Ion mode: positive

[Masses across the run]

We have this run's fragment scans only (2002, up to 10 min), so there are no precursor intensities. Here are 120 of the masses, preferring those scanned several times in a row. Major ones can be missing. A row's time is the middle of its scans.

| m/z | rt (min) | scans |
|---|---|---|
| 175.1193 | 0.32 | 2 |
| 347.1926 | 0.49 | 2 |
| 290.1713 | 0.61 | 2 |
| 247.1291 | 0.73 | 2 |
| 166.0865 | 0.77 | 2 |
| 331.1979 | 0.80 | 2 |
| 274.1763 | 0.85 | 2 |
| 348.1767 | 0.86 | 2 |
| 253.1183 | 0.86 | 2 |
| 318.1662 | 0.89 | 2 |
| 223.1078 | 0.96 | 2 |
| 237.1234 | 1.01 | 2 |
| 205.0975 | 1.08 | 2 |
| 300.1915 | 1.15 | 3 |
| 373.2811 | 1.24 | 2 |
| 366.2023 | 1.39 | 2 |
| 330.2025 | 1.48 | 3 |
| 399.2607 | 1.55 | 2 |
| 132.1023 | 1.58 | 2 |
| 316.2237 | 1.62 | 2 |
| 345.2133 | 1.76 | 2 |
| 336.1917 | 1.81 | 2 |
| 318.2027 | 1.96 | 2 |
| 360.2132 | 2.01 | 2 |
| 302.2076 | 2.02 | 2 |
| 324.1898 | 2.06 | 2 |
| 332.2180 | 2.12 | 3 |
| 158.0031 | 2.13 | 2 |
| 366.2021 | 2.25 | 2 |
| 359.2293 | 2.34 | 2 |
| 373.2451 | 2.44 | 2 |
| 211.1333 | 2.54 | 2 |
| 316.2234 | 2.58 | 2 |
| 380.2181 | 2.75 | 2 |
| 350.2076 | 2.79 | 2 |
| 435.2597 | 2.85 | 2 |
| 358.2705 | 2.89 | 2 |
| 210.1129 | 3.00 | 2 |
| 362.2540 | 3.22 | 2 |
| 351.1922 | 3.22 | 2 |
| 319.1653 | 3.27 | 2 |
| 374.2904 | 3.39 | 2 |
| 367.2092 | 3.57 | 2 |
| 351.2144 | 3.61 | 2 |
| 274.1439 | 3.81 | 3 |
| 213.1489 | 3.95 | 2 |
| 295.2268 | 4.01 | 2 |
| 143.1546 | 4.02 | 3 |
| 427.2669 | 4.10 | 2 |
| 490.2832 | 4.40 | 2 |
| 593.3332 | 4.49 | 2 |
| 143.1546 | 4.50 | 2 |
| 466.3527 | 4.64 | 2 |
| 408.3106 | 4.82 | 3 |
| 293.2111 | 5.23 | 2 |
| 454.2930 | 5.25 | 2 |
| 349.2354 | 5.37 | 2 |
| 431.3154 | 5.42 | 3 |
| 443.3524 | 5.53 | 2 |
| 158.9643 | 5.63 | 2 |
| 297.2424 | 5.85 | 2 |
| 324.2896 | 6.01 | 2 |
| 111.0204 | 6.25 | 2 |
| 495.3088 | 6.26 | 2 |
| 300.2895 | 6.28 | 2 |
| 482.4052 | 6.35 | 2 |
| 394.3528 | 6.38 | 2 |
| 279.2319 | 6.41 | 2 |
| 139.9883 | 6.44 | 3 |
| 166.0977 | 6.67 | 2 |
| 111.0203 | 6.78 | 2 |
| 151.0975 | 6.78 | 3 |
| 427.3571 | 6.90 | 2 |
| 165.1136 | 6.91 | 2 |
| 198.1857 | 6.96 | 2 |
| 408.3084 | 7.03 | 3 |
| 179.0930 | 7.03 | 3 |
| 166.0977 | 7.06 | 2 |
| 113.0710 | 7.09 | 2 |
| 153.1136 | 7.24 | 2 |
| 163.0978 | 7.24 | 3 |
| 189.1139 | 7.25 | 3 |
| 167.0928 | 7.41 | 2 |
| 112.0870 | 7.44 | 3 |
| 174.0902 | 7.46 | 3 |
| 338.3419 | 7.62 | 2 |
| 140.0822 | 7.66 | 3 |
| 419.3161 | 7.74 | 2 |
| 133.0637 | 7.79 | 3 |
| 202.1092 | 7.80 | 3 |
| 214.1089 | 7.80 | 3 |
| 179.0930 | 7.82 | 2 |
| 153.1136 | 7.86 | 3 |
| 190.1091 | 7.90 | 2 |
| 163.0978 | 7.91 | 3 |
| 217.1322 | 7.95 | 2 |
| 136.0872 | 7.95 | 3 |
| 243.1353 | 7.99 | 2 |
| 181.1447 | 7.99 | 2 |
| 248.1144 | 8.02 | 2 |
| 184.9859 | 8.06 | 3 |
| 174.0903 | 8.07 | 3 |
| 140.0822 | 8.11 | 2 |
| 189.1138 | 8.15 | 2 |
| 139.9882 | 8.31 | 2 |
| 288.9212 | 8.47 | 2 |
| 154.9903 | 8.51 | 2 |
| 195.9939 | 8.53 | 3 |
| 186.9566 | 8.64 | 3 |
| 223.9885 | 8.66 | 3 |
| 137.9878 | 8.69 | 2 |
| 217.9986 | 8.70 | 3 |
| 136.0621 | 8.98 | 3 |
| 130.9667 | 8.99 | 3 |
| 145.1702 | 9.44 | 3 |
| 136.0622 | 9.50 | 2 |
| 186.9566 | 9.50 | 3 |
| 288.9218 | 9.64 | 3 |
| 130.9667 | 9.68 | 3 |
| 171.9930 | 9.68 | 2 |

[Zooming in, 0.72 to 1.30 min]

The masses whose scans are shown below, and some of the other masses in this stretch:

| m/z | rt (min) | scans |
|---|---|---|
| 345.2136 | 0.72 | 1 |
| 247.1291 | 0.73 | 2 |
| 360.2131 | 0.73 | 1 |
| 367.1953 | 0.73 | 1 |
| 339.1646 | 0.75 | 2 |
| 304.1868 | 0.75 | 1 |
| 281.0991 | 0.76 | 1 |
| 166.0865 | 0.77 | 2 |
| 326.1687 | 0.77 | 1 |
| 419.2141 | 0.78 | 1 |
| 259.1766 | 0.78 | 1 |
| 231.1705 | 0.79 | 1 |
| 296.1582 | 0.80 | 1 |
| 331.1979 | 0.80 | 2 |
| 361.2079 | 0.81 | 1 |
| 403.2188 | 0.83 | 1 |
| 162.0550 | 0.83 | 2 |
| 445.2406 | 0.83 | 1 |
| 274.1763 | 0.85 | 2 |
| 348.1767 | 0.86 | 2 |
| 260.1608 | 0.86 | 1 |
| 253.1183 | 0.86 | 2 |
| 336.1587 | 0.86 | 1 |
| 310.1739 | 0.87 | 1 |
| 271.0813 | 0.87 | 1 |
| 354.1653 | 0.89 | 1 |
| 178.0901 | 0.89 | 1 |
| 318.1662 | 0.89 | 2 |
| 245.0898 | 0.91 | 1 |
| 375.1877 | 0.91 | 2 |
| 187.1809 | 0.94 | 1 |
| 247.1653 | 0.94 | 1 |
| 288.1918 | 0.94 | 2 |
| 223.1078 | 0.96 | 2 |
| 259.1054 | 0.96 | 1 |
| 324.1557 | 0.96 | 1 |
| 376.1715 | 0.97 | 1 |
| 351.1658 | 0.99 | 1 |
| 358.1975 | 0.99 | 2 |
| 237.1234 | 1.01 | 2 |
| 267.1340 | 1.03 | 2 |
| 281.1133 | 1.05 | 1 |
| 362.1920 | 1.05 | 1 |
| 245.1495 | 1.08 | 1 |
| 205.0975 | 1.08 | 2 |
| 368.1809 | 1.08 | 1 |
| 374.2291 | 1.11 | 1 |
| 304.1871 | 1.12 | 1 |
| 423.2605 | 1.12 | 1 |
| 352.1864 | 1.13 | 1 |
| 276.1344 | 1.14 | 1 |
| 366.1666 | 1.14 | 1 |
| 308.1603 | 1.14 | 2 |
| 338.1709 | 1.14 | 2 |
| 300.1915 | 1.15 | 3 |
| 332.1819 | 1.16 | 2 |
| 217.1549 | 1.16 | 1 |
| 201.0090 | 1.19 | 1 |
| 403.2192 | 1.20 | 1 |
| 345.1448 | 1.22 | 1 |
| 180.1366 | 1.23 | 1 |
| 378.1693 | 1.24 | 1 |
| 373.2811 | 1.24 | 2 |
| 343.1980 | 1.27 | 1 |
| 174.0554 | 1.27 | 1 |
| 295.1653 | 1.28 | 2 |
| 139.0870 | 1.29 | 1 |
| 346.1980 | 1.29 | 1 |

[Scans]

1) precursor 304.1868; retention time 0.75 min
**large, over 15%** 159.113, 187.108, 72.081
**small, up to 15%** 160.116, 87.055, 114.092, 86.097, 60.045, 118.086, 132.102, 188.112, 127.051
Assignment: Tentatively Ser-Val-Val, CC(C)C(NC(=O)C(NC(=O)C(N)CO)C(C)C)C(=O)O or a related isomer (C13H25N3O5, [M+H]+). Estimated probability 0.66. Likely class: Polypeptides.
Fragment ions: 60.045 C2H6NO+ | 72.081 C4H10N+ | 86.097 C5H12N+ | 87.055 C3H7N2O+ | 114.092 C6H12NO+ | 118.086 C5H12NO2+ | 159.113 C7H15N2O2+ | 187.108 C8H15N2O3+

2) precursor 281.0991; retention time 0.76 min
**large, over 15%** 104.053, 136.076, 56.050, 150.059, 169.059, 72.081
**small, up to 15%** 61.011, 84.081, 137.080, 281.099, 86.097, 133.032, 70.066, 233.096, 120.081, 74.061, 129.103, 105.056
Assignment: Likely H-met-met-oh, CSCCC(N)C(=O)NC(CCSC)C(=O)O or a close isomer (C10H20N2O3S2, [M+H]+). Estimated probability 0.74.
Fragment ions: 56.050 C3H6N+ | 61.011 C2H5S+ | 70.066 C4H8N+ | 72.081 C4H10N+ | 74.061 C3H8NO+ | 84.081 C5H10N+ | 86.097 C5H12N+ | 104.053 C4H10NS+ | 120.081 C8H10N+ | 129.103 C6H13N2O+ | 133.032 C5H9O2S+ | 136.076 C8H10NO+ | 150.059 C5H12NO2S+ | 233.096 C9H17N2O3S+ | 281.099 C10H21N2O3S2+ precursor

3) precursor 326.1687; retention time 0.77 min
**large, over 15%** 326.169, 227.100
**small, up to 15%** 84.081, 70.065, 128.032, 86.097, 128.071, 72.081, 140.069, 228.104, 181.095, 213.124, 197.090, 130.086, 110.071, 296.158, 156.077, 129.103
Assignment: Appears at about the same time as scan 1, and the two masses fit one molecule, C13H25N3O5, as [M+H]+ there and [M+Na]+ here. That would make the ion C13H25N3NaO5+.
Chance of each structure for C13H25N3O5 [M+Na]+: Ser-Val-Val, CC(C)C(NC(=O)C(NC(=O)C(N)CO)C(C)C)C(=O)O, p=0.51 | none of these, p=0.49
Fragment ions: 70.065 C4H8N+ | 72.081 C4H10N+ | 84.081 C5H10N+ | 86.097 C5H12N+ | 110.071 C5H8N3+ | 128.032 C3H7NNaO3+ | 128.071 C6H10NO2+ | 129.103 C6H13N2O+ | 130.086 C6H12NO2+ | 140.069 C5H11NNaO2+ | 156.077 C6H10N3O2+ | 181.095 C7H14N2NaO2+ | 197.090 C7H14N2NaO3+ | 213.124 C10H17N2O3+ | 227.100 C8H16N2NaO4+ | 296.158 C12H23N3NaO4+ | 326.169 C13H25N3NaO5+ precursor

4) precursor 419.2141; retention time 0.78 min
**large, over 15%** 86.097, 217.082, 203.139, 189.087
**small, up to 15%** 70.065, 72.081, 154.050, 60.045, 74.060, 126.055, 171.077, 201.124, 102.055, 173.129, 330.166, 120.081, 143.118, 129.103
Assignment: Ion C17H31N4O8+, likely [M+H]+ of C17H30N4O8; structure open. Estimated probability 0.90.
Fragment ions: 60.045 C2H6NO+ | 70.065 C4H8N+ | 72.081 C4H10N+ | 74.060 C3H8NO+ | 86.097 C5H12N+ | 102.055 C4H8NO2+ | 120.081 C8H10N+ | 126.055 C6H8NO2+ | 129.103 C6H13N2O+ | 143.118 C7H15N2O+ | 154.050 C7H8NO3+ | 171.077 C7H11N2O3+ | 173.129 C8H17N2O2+ | 189.087 C7H13N2O4+ | 201.124 C9H17N2O3+ | 203.139 C9H19N2O3+ | 217.082 C8H13N2O5+ | 330.166 C14H24N3O6+

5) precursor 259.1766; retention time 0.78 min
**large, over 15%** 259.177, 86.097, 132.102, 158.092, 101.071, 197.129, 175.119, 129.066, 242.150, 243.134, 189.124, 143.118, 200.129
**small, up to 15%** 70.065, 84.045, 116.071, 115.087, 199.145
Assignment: Ion C11H23N4O3+, likely [M+H]+ of C11H22N4O3; structure open. Estimated probability 0.94.
Fragment ions: 70.065 C4H8N+ | 84.045 C4H6NO+ | 86.097 C5H12N+ | 101.071 C4H9N2O+ | 115.087 C5H11N2O+ | 116.071 C5H10NO2+ | 129.066 C5H9N2O2+ | 132.102 C6H14NO2+ | 143.118 C7H15N2O+ | 158.092 C6H12N3O2+ | 175.119 C6H15N4O2+ | 189.124 C8H17N2O3+ | 197.129 C10H17N2O2+ | 199.145 C10H19N2O2+ | 200.129 C10H18NO3+ | 242.150 C11H20N3O3+ | 259.177 C11H23N4O3+ precursor

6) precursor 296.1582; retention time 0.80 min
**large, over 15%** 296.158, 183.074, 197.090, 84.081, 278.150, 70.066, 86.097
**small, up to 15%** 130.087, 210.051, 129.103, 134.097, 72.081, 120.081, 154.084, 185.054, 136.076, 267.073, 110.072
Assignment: Best ion formula, uncertain: C12H23N3NaO4+. Another ion of the same compound would help confirm this. Estimated probability 0.80.
Fragment ions: 70.066 C4H8N+ | 72.081 C4H10N+ | 84.081 C5H10N+ | 86.097 C5H12N+ | 110.072 C5H8N3+ | 120.081 C8H10N+ | 129.103 C6H13N2O+ | 130.087 C6H12NO2+ | 134.097 C9H12N+ | 136.076 C8H10NO+ | 154.084 C6H13NNaO2+ | 183.074 C6H12N2NaO3+ | 185.054 C5H10N2NaO4+ | 197.090 C7H14N2NaO3+ | 296.158 C12H23N3NaO4+ precursor

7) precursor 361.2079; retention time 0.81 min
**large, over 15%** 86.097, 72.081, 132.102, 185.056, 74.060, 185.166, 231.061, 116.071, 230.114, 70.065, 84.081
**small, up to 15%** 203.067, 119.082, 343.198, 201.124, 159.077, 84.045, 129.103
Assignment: Ion C15H29N4O6+, likely [M+H]+ of C15H28N4O6; structure open. Estimated probability 0.90.
Fragment ions: 70.065 C4H8N+ | 72.081 C4H10N+ | 74.060 C3H8NO+ | 84.045 C4H6NO+ | 84.081 C5H10N+ | 86.097 C5H12N+ | 116.071 C5H10NO2+ | 119.082 C4H11N2O2+ | 129.103 C6H13N2O+ | 132.102 C6H14NO2+ | 159.077 C6H11N2O3+ | 185.056 C7H9N2O4+ | 185.166 C10H21N2O+ | 201.124 C9H17N2O3+ | 203.067 C7H11N2O5+ | 230.114 C9H16N3O4+ | 231.061 C8H11N2O6+ | 343.198 C15H27N4O5+

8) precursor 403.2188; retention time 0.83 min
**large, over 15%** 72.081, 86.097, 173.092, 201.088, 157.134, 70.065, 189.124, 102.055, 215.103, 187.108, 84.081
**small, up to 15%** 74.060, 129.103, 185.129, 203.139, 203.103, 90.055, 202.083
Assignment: Ion C17H31N4O7+, likely [M+H]+ of C17H30N4O7; structure open. Estimated probability 0.94.
Fragment ions: 70.065 C4H8N+ | 72.081 C4H10N+ | 74.060 C3H8NO+ | 84.081 C5H10N+ | 86.097 C5H12N+ | 90.055 C3H8NO2+ | 102.055 C4H8NO2+ | 129.103 C6H13N2O+ | 157.134 C8H17N2O+ | 173.092 C7H13N2O3+ | 185.129 C9H17N2O2+ | 187.108 C8H15N2O3+ | 189.124 C8H17N2O3+ | 201.088 C8H13N2O4+ | 202.083 C7H12N3O4+ | 203.103 C8H15N2O4+ | 203.139 C9H19N2O3+ | 215.103 C9H15N2O4+

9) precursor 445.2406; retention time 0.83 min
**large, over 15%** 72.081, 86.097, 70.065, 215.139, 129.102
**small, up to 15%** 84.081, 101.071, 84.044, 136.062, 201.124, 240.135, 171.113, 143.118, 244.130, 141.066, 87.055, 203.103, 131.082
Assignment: Fragments with one fitting formula: 171.113 C8H15N2O2+, 143.118 C7H15N2O+, 141.066 C6H9N2O2+, 136.062 C5H6N5+, 131.082 C5H11N2O2+, 129.102 C6H13N2O+, 101.071 C4H9N2O+, 87.055 C3H7N2O+, 86.097 C5H12N+, 84.081 C5H10N+, 84.044 C4H6NO+, 72.081 C4H10N+, 70.065 C4H8N+. Ranked ion formulas (unconfirmed): C18H33N6O7+, score 0.14. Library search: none.

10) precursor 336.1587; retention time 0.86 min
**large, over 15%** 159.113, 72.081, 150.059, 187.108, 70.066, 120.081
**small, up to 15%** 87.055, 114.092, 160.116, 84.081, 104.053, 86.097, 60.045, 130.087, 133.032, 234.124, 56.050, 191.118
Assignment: Tentatively Ser-Val-Met, CSCCC(NC(=O)C(NC(=O)C(N)CO)C(C)C)C(=O)O or a related isomer (C13H25N3O5S, [M+H]+). Estimated probability 0.63.
Fragment ions: 56.050 C3H6N+ | 60.045 C2H6NO+ | 70.066 C4H8N+ | 72.081 C4H10N+ | 84.081 C5H10N+ | 86.097 C5H12N+ | 87.055 C3H7N2O+ | 104.053 C4H10NS+ | 114.092 C6H12NO+ | 120.081 C8H10N+ | 130.087 C6H12NO2+ | 133.032 C5H9O2S+ | 150.059 C5H12NO2S+ | 159.113 C7H15N2O2+ | 187.108 C8H15N2O3+ | 234.124 C12H16N3O2+

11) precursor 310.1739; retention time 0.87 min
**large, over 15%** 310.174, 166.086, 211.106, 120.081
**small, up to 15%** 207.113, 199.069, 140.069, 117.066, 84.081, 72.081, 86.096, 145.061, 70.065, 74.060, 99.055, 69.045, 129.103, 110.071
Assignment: Ion C13H25N3NaO4+, likely [M+Na]+ of C13H25N3O4; structure open. Estimated probability 0.71.
Fragment ions: 69.045 C3H5N2+ | 70.065 C4H8N+ | 72.081 C4H10N+ | 74.060 C3H8NO+ | 84.081 C5H10N+ | 86.096 C5H12N+ | 99.055 C4H7N2O+ | 110.071 C5H8N3+ | 117.066 C4H9N2O2+ | 120.081 C8H10N+ | 129.103 C6H13N2O+ | 140.069 C5H11NNaO2+ | 145.061 C5H9N2O3+ | 166.086 C9H12NO2+ | 199.069 C6H12N2NaO4+ | 207.113 C11H15N2O2+ | 211.106 C8H16N2NaO3+ | 310.174 C13H25N3NaO4+ precursor

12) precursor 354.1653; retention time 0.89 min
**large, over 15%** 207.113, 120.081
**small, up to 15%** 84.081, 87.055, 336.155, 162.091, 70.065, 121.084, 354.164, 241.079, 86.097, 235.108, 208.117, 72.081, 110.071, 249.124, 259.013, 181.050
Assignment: Tentatively Ser-Phe-Thr, CC(O)C(NC(=O)C(Cc1ccccc1)NC(=O)C(N)CO)C(=O)O or a related isomer (C16H23N3O6, [M+H]+). Estimated probability 0.52.
Fragment ions: 70.065 C4H8N+ | 72.081 C4H10N+ | 84.081 C5H10N+ | 86.097 C5H12N+ | 87.055 C3H7N2O+ | 110.071 C5H8N3+ | 120.081 C8H10N+ | 162.091 C10H12NO+ | 181.050 C9H9O4+ | 207.113 C11H15N2O2+ | 235.108 C12H15N2O3+ | 249.124 C13H17N2O3+ | 336.155 C16H22N3O5+ | 354.164 C16H24N3O6+ precursor

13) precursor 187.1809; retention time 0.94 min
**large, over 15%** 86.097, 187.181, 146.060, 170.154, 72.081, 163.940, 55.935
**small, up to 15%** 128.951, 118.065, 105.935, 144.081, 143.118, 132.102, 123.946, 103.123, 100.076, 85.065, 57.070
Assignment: Ion C10H23N2O+, likely [M+H]+ of C10H22N2O; structure open. Estimated probability 0.96.
Fragment ions: 57.070 C4H9+ | 72.081 C4H10N+ | 85.065 C5H9O+ | 86.097 C5H12N+ | 100.076 C5H10NO+ | 103.123 C5H15N2+ | 143.118 C7H15N2O+ | 170.154 C10H20NO+ | 187.181 C10H23N2O+ precursor

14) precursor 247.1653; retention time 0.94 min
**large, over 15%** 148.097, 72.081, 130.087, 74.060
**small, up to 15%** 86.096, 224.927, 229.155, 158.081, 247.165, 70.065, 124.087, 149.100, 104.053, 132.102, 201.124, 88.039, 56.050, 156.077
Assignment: Ion formula C11H23N2O4+; adduct and structure open. Estimated probability 1.00.
Fragment ions: 56.050 C3H6N+ | 70.065 C4H8N+ | 72.081 C4H10N+ | 74.060 C3H8NO+ | 86.096 C5H12N+ | 88.039 C3H6NO2+ | 130.087 C6H12NO2+ | 132.102 C6H14NO2+ | 148.097 C6H14NO3+ | 158.081 C7H12NO3+ | 201.124 C9H17N2O3+ | 229.155 C11H21N2O3+ | 247.165 C11H23N2O4+ precursor

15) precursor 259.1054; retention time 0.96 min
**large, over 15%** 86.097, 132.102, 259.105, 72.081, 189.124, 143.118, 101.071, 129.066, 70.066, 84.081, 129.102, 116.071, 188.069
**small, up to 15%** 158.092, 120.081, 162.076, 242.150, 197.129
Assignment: Tentatively Ala-phe, CC(N)C(=O)NC(Cc1ccccc1)C(=O)O or a related isomer (C12H16N2O3, [M+Na]+). Another ion of the same compound would help confirm this. Estimated probability 0.65.
Fragment ions: 70.066 C4H8N+ | 72.081 C4H10N+ | 84.081 C5H10N+ | 86.097 C5H12N+ | 101.071 C4H9N2O+ | 116.071 C5H10NO2+ | 120.081 C8H10N+ | 129.066 C5H9N2O2+ | 129.102 C6H13N2O+ | 132.102 C6H14NO2+ | 188.069 C9H11NNaO2+ | 259.105 C12H16N2NaO3+ precursor

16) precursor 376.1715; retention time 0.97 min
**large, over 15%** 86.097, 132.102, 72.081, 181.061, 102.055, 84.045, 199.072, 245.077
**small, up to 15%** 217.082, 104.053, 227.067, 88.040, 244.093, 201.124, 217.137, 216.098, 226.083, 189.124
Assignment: Ion C15H26N3O8+, likely [M+H]+ of C15H25N3O8; structure open. Estimated probability 0.96.
Chance of each structure for C15H25N3O8 [M+H]+: Glu-Asp-Ile, CCC(C)C(NC(=O)C(CC(=O)O)NC(=O)C(N)CCC(=O)O)C(=O)O, p=0.06 | Glu-Asp-Leu, CC(C)CC(NC(=O)C(CC(=O)O)NC(=O)C(N)CCC(=O)O)C(=O)O, p=0.04 | none of these, p=0.90
Fragment ions: 72.081 C4H10N+ | 84.045 C4H6NO+ | 86.097 C5H12N+ | 88.040 C3H6NO2+ | 102.055 C4H8NO2+ | 132.102 C6H14NO2+ | 181.061 C8H9N2O3+ | 189.124 C8H17N2O3+ | 199.072 C8H11N2O4+ | 201.124 C9H17N2O3+ | 216.098 C8H14N3O4+ | 217.082 C8H13N2O5+ | 226.083 C9H12N3O4+ | 227.067 C9H11N2O5+ | 244.093 C9H14N3O5+ | 245.077 C9H13N2O6+

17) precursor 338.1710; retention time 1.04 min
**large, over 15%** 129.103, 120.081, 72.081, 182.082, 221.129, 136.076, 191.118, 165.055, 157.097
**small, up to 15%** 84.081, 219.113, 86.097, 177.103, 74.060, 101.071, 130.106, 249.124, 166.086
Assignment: Ion C16H24N3O5+, likely [M+H]+ of C16H23N3O5; structure open. Estimated probability 0.97.
Chance of each structure for C16H23N3O5 [M+H]+: Gly-Val-Tyr, CC(C)C(NC(=O)CN)C(=O)NC(Cc1ccc(O)cc1)C(=O)O, p=0.19 | Val-Gly-Tyr, CC(C)C(N)C(=O)NCC(=O)NC(Cc1ccc(O)cc1)C(=O)O, p=0.04 | none of these, p=0.77
Fragment ions: 72.081 C4H10N+ | 74.060 C3H8NO+ | 84.081 C5H10N+ | 86.097 C5H12N+ | 101.071 C4H9N2O+ | 120.081 C8H10N+ | 129.103 C6H13N2O+ | 136.076 C8H10NO+ | 157.097 C7H13N2O2+ | 165.055 C9H9O3+ | 166.086 C9H12NO2+ | 177.103 C10H13N2O+ | 182.082 C9H12NO3+ | 191.118 C11H15N2O+ | 219.113 C12H15N2O2+ | 221.129 C12H17N2O2+ | 249.124 C13H17N2O3+

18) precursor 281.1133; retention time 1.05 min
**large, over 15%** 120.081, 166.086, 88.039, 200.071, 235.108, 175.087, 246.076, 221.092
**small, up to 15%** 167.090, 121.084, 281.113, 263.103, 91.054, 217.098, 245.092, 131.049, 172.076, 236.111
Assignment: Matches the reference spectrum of Asp-Phe. Formula C13H16N2O5, ion [M+H]+, structure NC(CC(=O)O)C(=O)NC(Cc1ccccc1)C(=O)O.
Fragment ions: 88.039 C3H6NO2+ | 91.054 C7H7+ benzyl/tropylium | 120.081 C8H10N+ phenylalanine immonium | 131.049 C9H7O+ | 166.086 C9H12NO2+ (piece *NC(Cc1ccccc1)C(=O)O) | 172.076 C11H10NO+ | 175.087 C10H11N2O+ | 200.071 C12H10NO2+ | 217.098 C12H13N2O2+ | 221.092 C11H13N2O3+ (piece *C(N)C(=O)NC(Cc1ccccc1)C(=O)O) | 235.108 C12H15N2O3+ | 245.092 C13H13N2O3+ | 246.076 C13H12NO4+ | 263.103 C13H15N2O4+ | 281.113 C13H17N2O5+ precursor

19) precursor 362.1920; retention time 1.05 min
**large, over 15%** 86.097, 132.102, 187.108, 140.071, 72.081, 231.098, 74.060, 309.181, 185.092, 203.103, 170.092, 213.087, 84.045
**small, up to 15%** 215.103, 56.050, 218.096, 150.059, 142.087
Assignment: Ion C15H28N3O7+, likely [M+H]+ of C15H27N3O7; structure open. Estimated probability 0.95.
Fragment ions: 56.050 C3H6N+ | 72.081 C4H10N+ | 74.060 C3H8NO+ | 84.045 C4H6NO+ | 86.097 C5H12N+ | 132.102 C6H14NO2+ | 140.071 C7H10NO2+ | 142.087 C7H12NO2+ | 170.092 C7H12N3O2+ | 185.092 C8H13N2O3+ | 187.108 C8H15N2O3+ | 203.103 C8H15N2O4+ | 213.087 C9H13N2O4+ | 215.103 C9H15N2O4+ | 231.098 C9H15N2O5+

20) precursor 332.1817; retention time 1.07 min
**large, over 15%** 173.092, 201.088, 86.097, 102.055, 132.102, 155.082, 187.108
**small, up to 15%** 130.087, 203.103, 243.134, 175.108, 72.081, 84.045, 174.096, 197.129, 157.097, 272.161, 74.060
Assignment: Ion C14H26N3O6+, likely [M+H]+ of C14H25N3O6; structure open. Estimated probability 0.96.
Fragment ions: 72.081 C4H10N+ | 74.060 C3H8NO+ | 84.045 C4H6NO+ | 86.097 C5H12N+ | 102.055 C4H8NO2+ | 130.087 C6H12NO2+ | 132.102 C6H14NO2+ | 155.082 C7H11N2O2+ | 157.097 C7H13N2O2+ | 173.092 C7H13N2O3+ | 175.108 C7H15N2O3+ | 187.108 C8H15N2O3+ | 197.129 C10H17N2O2+ | 201.088 C8H13N2O4+ | 203.103 C8H15N2O4+ | 243.134 C11H19N2O4+ | 272.161 C12H22N3O4+

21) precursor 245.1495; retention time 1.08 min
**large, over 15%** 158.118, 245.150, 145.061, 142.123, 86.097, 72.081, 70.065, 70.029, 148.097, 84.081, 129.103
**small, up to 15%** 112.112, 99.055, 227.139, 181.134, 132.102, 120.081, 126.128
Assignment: Ion formula C11H21N2O4+; adduct and structure open. Estimated probability 0.99.
Fragment ions: 70.029 C3H4NO+ | 70.065 C4H8N+ | 72.081 C4H10N+ | 84.081 C5H10N+ | 86.097 C5H12N+ | 99.055 C4H7N2O+ | 112.112 C7H14N+ | 120.081 C8H10N+ | 126.128 C8H16N+ | 129.103 C6H13N2O+ | 132.102 C6H14NO2+ | 142.123 C8H16NO+ | 145.061 C5H9N2O3+ | 148.097 C6H14NO3+ | 158.118 C8H16NO2+ | 181.134 C10H17N2O+ | 227.139 C11H19N2O3+ | 245.150 C11H21N2O4+ precursor

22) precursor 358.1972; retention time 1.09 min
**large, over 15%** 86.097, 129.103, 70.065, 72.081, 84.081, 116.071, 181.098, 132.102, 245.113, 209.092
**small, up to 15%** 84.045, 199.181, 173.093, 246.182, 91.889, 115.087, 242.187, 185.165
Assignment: Ion C16H28N3O6+, likely [M+H]+ of C16H27N3O6; structure open. Estimated probability 0.95.
Chance of each structure for C16H27N3O6 [M+H]+: Pro-Glu-Ile, CCC(C)C(NC(=O)C(CCC(=O)O)NC(=O)C1CCCN1)C(=O)O, p=0.12 | Glu-Ile-Pro, CCC(C)C(NC(=O)C(N)CCC(=O)O)C(=O)N1CCCC1C(=O)O, p=0.03 | none of these, p=0.85
Fragment ions: 70.065 C4H8N+ | 72.081 C4H10N+ | 84.045 C4H6NO+ | 84.081 C5H10N+ | 86.097 C5H12N+ | 115.087 C5H11N2O+ | 116.071 C5H10NO2+ | 129.103 C6H13N2O+ | 132.102 C6H14NO2+ | 173.093 C7H13N2O3+ | 181.098 C9H13N2O2+ | 185.165 C10H21N2O+ | 199.181 C11H23N2O+ | 209.092 C10H13N2O3+ | 242.187 C12H24N3O2+ | 245.113 C10H17N2O5+ | 246.182 C11H24N3O3+

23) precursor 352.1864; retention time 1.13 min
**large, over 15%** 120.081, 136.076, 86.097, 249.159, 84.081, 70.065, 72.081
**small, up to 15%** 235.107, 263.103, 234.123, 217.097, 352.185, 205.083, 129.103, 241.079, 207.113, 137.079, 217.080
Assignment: Ion C17H26N3O5+, likely [M+H]+ of C17H25N3O5; structure open. Estimated probability 0.98.
Chance of each structure for C17H25N3O5 [M+H]+: Tyr-Leu-Gly, CC(C)CC(NC(=O)C(N)Cc1ccc(O)cc1)C(=O)NCC(=O)O, p=0.07 | Leu-Tyr-Gly, CC(C)CC(N)C(=O)NC(Cc1ccc(O)cc1)C(=O)NCC(=O)O, p=0.06 | Phe-Ser-Val, CC(C)C(NC(=O)C(CO)NC(=O)C(N)Cc1ccccc1)C(=O)O, p=0.04 | none of these, p=0.83
Fragment ions: 70.065 C4H8N+ | 72.081 C4H10N+ | 84.081 C5H10N+ | 86.097 C5H12N+ | 120.081 C8H10N+ | 129.103 C6H13N2O+ | 136.076 C8H10NO+ | 205.083 C7H13N2O5+ | 207.113 C11H15N2O2+ | 217.097 C12H13N2O2+ | 234.123 C12H16N3O2+ | 235.107 C12H15N2O3+ | 249.159 C14H21N2O2+ | 263.103 C13H15N2O4+ | 352.185 C17H26N3O5+ precursor

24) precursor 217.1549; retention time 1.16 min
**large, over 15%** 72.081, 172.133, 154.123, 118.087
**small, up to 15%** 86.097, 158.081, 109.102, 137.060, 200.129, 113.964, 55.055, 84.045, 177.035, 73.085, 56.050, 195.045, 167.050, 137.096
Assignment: Ion C10H21N2O3+, likely [M+H]+ of C10H20N2O3; structure open. Estimated probability 0.77.
Fragment ions: 55.055 C4H7+ | 72.081 C4H10N+ | 84.045 C4H6NO+ | 86.097 C5H12N+ | 109.102 C8H13+ | 118.087 C5H12NO2+ | 154.123 C9H16NO+ | 158.081 C7H12NO3+ | 172.133 C9H18NO2+ | 200.129 C10H18NO3+

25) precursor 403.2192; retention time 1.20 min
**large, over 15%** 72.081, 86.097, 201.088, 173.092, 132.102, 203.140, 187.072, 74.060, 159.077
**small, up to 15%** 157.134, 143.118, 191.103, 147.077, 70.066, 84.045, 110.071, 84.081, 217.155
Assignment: Ion C17H31N4O7+, likely [M+H]+ of C17H30N4O7; structure open. Estimated probability 0.92.
Fragment ions: 70.066 C4H8N+ | 72.081 C4H10N+ | 74.060 C3H8NO+ | 84.045 C4H6NO+ | 84.081 C5H10N+ | 86.097 C5H12N+ | 110.071 C5H8N3+ | 132.102 C6H14NO2+ | 143.118 C7H15N2O+ | 147.077 C5H11N2O3+ | 157.134 C8H17N2O+ | 159.077 C6H11N2O3+ | 173.092 C7H13N2O3+ | 187.072 C7H11N2O4+ | 191.103 C7H15N2O4+ | 201.088 C8H13N2O4+ | 203.140 C9H19N2O3+ | 217.155 C10H21N2O3+

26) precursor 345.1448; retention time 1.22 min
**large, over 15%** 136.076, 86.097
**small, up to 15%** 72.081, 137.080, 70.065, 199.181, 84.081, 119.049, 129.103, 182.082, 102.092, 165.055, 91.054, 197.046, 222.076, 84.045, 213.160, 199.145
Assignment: Formula C18H20N2O5, ion [M+H]+. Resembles Tyr-Tyr (NC(Cc1ccc(O)cc1)C(=O)NC(Cc1ccc(O)cc1)C(=O)O) but not peak for peak; possibly an isomer.
Fragment ions: 84.045 C4H6NO+ | 84.081 C5H10N+ | 86.097 C5H12N+ | 91.054 C7H7+ | 102.092 C5H12NO+ | 119.049 C8H7O+ | 129.103 C6H13N2O+ | 136.076 C8H10NO+ | 165.055 C9H9O3+ | 182.082 C9H12NO3+ | 222.076 C11H12NO4+

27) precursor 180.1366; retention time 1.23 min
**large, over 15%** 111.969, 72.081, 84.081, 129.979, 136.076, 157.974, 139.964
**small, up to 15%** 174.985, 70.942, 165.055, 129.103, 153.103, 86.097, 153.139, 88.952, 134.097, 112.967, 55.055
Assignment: Fragments with one fitting formula: 134.097 C9H12N+, 86.097 C5H12N+, 84.081 C5H10N+, 72.081 C4H10N+. Formula: undetermined. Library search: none.

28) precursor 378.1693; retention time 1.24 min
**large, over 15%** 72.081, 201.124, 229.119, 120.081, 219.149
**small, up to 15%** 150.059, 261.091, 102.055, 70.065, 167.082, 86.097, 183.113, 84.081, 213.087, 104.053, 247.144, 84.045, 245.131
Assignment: Ion C15H28N3O6S+, likely [M+H]+ of C15H27N3O6S; structure open. Estimated probability 0.98. Likely class: Polypeptides.
Chance of each structure for C15H27N3O6S [M+H]+: Val-Glu-Met, CSCCC(NC(=O)C(CCC(=O)O)NC(=O)C(N)C(C)C)C(=O)O, p=0.50 | none of these, p=0.50
Fragment ions: 70.065 C4H8N+ | 72.081 C4H10N+ | 84.045 C4H6NO+ | 84.081 C5H10N+ | 86.097 C5H12N+ | 102.055 C4H8NO2+ | 104.053 C4H10NS+ | 120.081 C8H10N+ | 150.059 C5H12NO2S+ | 167.082 C8H11N2O2+ | 183.113 C9H15N2O2+ | 201.124 C9H17N2O3+ | 213.087 C9H13N2O4+ | 219.149 C13H19N2O+ | 229.119 C10H17N2O4+ | 247.144 C14H19N2O2+ | 261.091 C10H17N2O4S+

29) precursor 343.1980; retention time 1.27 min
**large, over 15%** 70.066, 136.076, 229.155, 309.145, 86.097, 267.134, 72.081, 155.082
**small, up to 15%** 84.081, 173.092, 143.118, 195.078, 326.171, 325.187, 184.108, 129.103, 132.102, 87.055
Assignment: Ion C15H27N4O5+, likely [M+H]+ of C15H26N4O5; structure open. Estimated probability 0.95.
Fragment ions: 70.066 C4H8N+ | 72.081 C4H10N+ | 84.081 C5H10N+ | 86.097 C5H12N+ | 87.055 C3H7N2O+ | 129.103 C6H13N2O+ | 132.102 C6H14NO2+ | 136.076 C8H10NO+ | 143.118 C7H15N2O+ | 155.082 C7H11N2O2+ | 173.092 C7H13N2O3+ | 184.108 C8H14N3O2+ | 195.078 C9H11N2O3+ | 229.155 C11H21N2O3+ | 267.134 C13H19N2O4+ | 325.187 C15H25N4O4+ | 326.171 C15H24N3O5+

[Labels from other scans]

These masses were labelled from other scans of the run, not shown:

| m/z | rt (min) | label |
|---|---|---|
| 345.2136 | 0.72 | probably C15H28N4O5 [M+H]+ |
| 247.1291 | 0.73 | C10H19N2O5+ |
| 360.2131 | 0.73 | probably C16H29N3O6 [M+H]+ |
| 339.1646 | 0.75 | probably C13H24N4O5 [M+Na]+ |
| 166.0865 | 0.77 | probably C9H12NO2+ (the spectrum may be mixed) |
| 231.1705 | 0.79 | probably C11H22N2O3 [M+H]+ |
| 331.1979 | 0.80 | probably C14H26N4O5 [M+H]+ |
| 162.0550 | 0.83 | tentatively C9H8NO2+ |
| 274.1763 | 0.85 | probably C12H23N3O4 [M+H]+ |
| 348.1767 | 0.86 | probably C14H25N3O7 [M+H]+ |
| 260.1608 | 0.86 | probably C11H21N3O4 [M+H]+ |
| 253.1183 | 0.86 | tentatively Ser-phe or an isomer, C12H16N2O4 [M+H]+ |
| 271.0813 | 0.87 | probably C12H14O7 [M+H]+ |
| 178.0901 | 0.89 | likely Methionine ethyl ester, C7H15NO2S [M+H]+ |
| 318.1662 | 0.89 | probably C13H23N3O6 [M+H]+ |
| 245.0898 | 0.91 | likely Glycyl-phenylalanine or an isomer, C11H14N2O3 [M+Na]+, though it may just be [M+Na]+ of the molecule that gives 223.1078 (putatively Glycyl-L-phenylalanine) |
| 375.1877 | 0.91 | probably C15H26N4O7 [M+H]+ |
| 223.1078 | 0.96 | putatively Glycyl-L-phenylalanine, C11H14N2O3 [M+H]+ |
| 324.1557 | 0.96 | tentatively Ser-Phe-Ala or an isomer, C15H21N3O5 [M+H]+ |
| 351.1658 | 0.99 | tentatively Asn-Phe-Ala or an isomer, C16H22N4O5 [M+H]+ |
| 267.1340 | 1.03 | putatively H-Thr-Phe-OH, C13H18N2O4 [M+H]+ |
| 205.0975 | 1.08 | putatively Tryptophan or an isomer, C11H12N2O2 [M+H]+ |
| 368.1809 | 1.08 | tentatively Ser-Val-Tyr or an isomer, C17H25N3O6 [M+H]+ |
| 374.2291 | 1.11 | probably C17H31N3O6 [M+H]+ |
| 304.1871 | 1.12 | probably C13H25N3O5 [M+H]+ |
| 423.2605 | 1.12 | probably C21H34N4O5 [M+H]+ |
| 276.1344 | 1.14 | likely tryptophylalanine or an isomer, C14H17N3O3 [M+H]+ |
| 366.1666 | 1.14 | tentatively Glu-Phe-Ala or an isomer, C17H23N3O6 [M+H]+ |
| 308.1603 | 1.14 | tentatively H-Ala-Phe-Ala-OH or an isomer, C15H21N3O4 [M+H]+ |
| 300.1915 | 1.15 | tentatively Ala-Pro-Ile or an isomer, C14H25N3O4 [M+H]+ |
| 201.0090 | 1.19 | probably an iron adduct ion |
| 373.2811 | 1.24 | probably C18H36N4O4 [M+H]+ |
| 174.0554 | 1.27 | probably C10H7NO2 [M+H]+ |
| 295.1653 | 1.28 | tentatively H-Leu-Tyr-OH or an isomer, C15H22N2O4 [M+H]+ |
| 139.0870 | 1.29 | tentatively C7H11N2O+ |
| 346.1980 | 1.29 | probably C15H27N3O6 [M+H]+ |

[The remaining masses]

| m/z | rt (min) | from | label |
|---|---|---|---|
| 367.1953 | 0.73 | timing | probably [M+Na]+ of the molecule that gives 345.2136 (C15H28N4O5) |
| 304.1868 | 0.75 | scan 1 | tentatively Ser-Val-Val or an isomer, C13H25N3O5 [M+H]+ |
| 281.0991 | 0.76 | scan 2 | likely H-met-met-oh or an isomer, C10H20N2O3S2 [M+H]+ |
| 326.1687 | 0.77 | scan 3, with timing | probably [M+Na]+ of the molecule that gives 304.1868 (tentatively Ser-Val-Val or an isomer) |
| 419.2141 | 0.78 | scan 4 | probably C17H30N4O8 [M+H]+ |
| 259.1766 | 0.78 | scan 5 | probably C11H22N4O3 [M+H]+ |
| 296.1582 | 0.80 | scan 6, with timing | probably [M+Na]+ of the molecule that gives 274.1763 (C12H23N3O4) |
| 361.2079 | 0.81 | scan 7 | probably C15H28N4O6 [M+H]+ |
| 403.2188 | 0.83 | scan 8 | probably C17H30N4O7 [M+H]+ |
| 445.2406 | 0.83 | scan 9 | unassigned |
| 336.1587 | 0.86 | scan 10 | tentatively Ser-Val-Met or an isomer, C13H25N3O5S [M+H]+ |
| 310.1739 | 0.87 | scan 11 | probably C13H25N3O4 [M+Na]+ |
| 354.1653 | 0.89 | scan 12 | tentatively Ser-Phe-Thr or an isomer, C16H23N3O6 [M+H]+ |
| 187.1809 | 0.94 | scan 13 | probably C10H22N2O [M+H]+ |
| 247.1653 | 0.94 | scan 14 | C11H23N2O4+ |
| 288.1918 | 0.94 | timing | probably [M+H]+ of the molecule that gives 310.1739 (C13H25N3O4) |
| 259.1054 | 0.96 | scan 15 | tentatively Ala-phe or an isomer, C12H16N2O3 [M+Na]+ |
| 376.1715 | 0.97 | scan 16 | probably C15H25N3O8 [M+H]+ |
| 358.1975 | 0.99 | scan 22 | probably C16H27N3O6 [M+H]+ |
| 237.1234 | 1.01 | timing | probably [M+H]+ of the molecule that gives 259.1054 (tentatively Ala-phe or an isomer) |
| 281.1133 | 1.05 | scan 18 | putatively Asp-Phe, C13H16N2O5 [M+H]+ |
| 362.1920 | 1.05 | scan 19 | probably C15H27N3O7 [M+H]+ |
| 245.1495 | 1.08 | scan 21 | C11H21N2O4+ |
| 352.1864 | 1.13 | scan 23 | probably C17H25N3O5 [M+H]+ |
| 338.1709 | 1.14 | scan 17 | probably C16H23N3O5 [M+H]+ |
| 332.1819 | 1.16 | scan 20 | probably C14H25N3O6 [M+H]+ |
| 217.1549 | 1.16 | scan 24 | probably C10H20N2O3 [M+H]+ |
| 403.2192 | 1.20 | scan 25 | probably C17H30N4O7 [M+H]+ |
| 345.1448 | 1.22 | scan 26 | tentatively Tyr-Tyr or an isomer, C18H20N2O5 [M+H]+ |
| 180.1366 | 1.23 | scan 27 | unassigned |
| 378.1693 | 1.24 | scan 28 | probably C15H27N3O6S [M+H]+ |
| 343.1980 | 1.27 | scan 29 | probably C15H26N4O5 [M+H]+ |

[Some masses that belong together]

- At 0.72 min, 2 masses probably come from one molecule, C15H28N4O5: 345.2136 [M+H]+ and 367.1953 [M+Na]+.
- At 0.75 min, 2 masses probably come from one molecule, tentatively Ser-Val-Val or an isomer (C13H25N3O5): 304.1868 [M+H]+ and 326.1687 [M+Na]+.
- At 0.85 min, 2 masses probably come from one molecule, C12H23N3O4: 274.1763 [M+H]+ and 296.1582 [M+Na]+.
- At 0.87 min, 2 masses probably come from one molecule, C13H25N3O4: 310.1739 [M+Na]+ and 288.1918 [M+H]+.
- At 0.96 min, 2 masses probably come from one molecule, tentatively Ala-phe or an isomer (C12H16N2O3): 259.1054 [M+Na]+ and 237.1234 [M+H]+.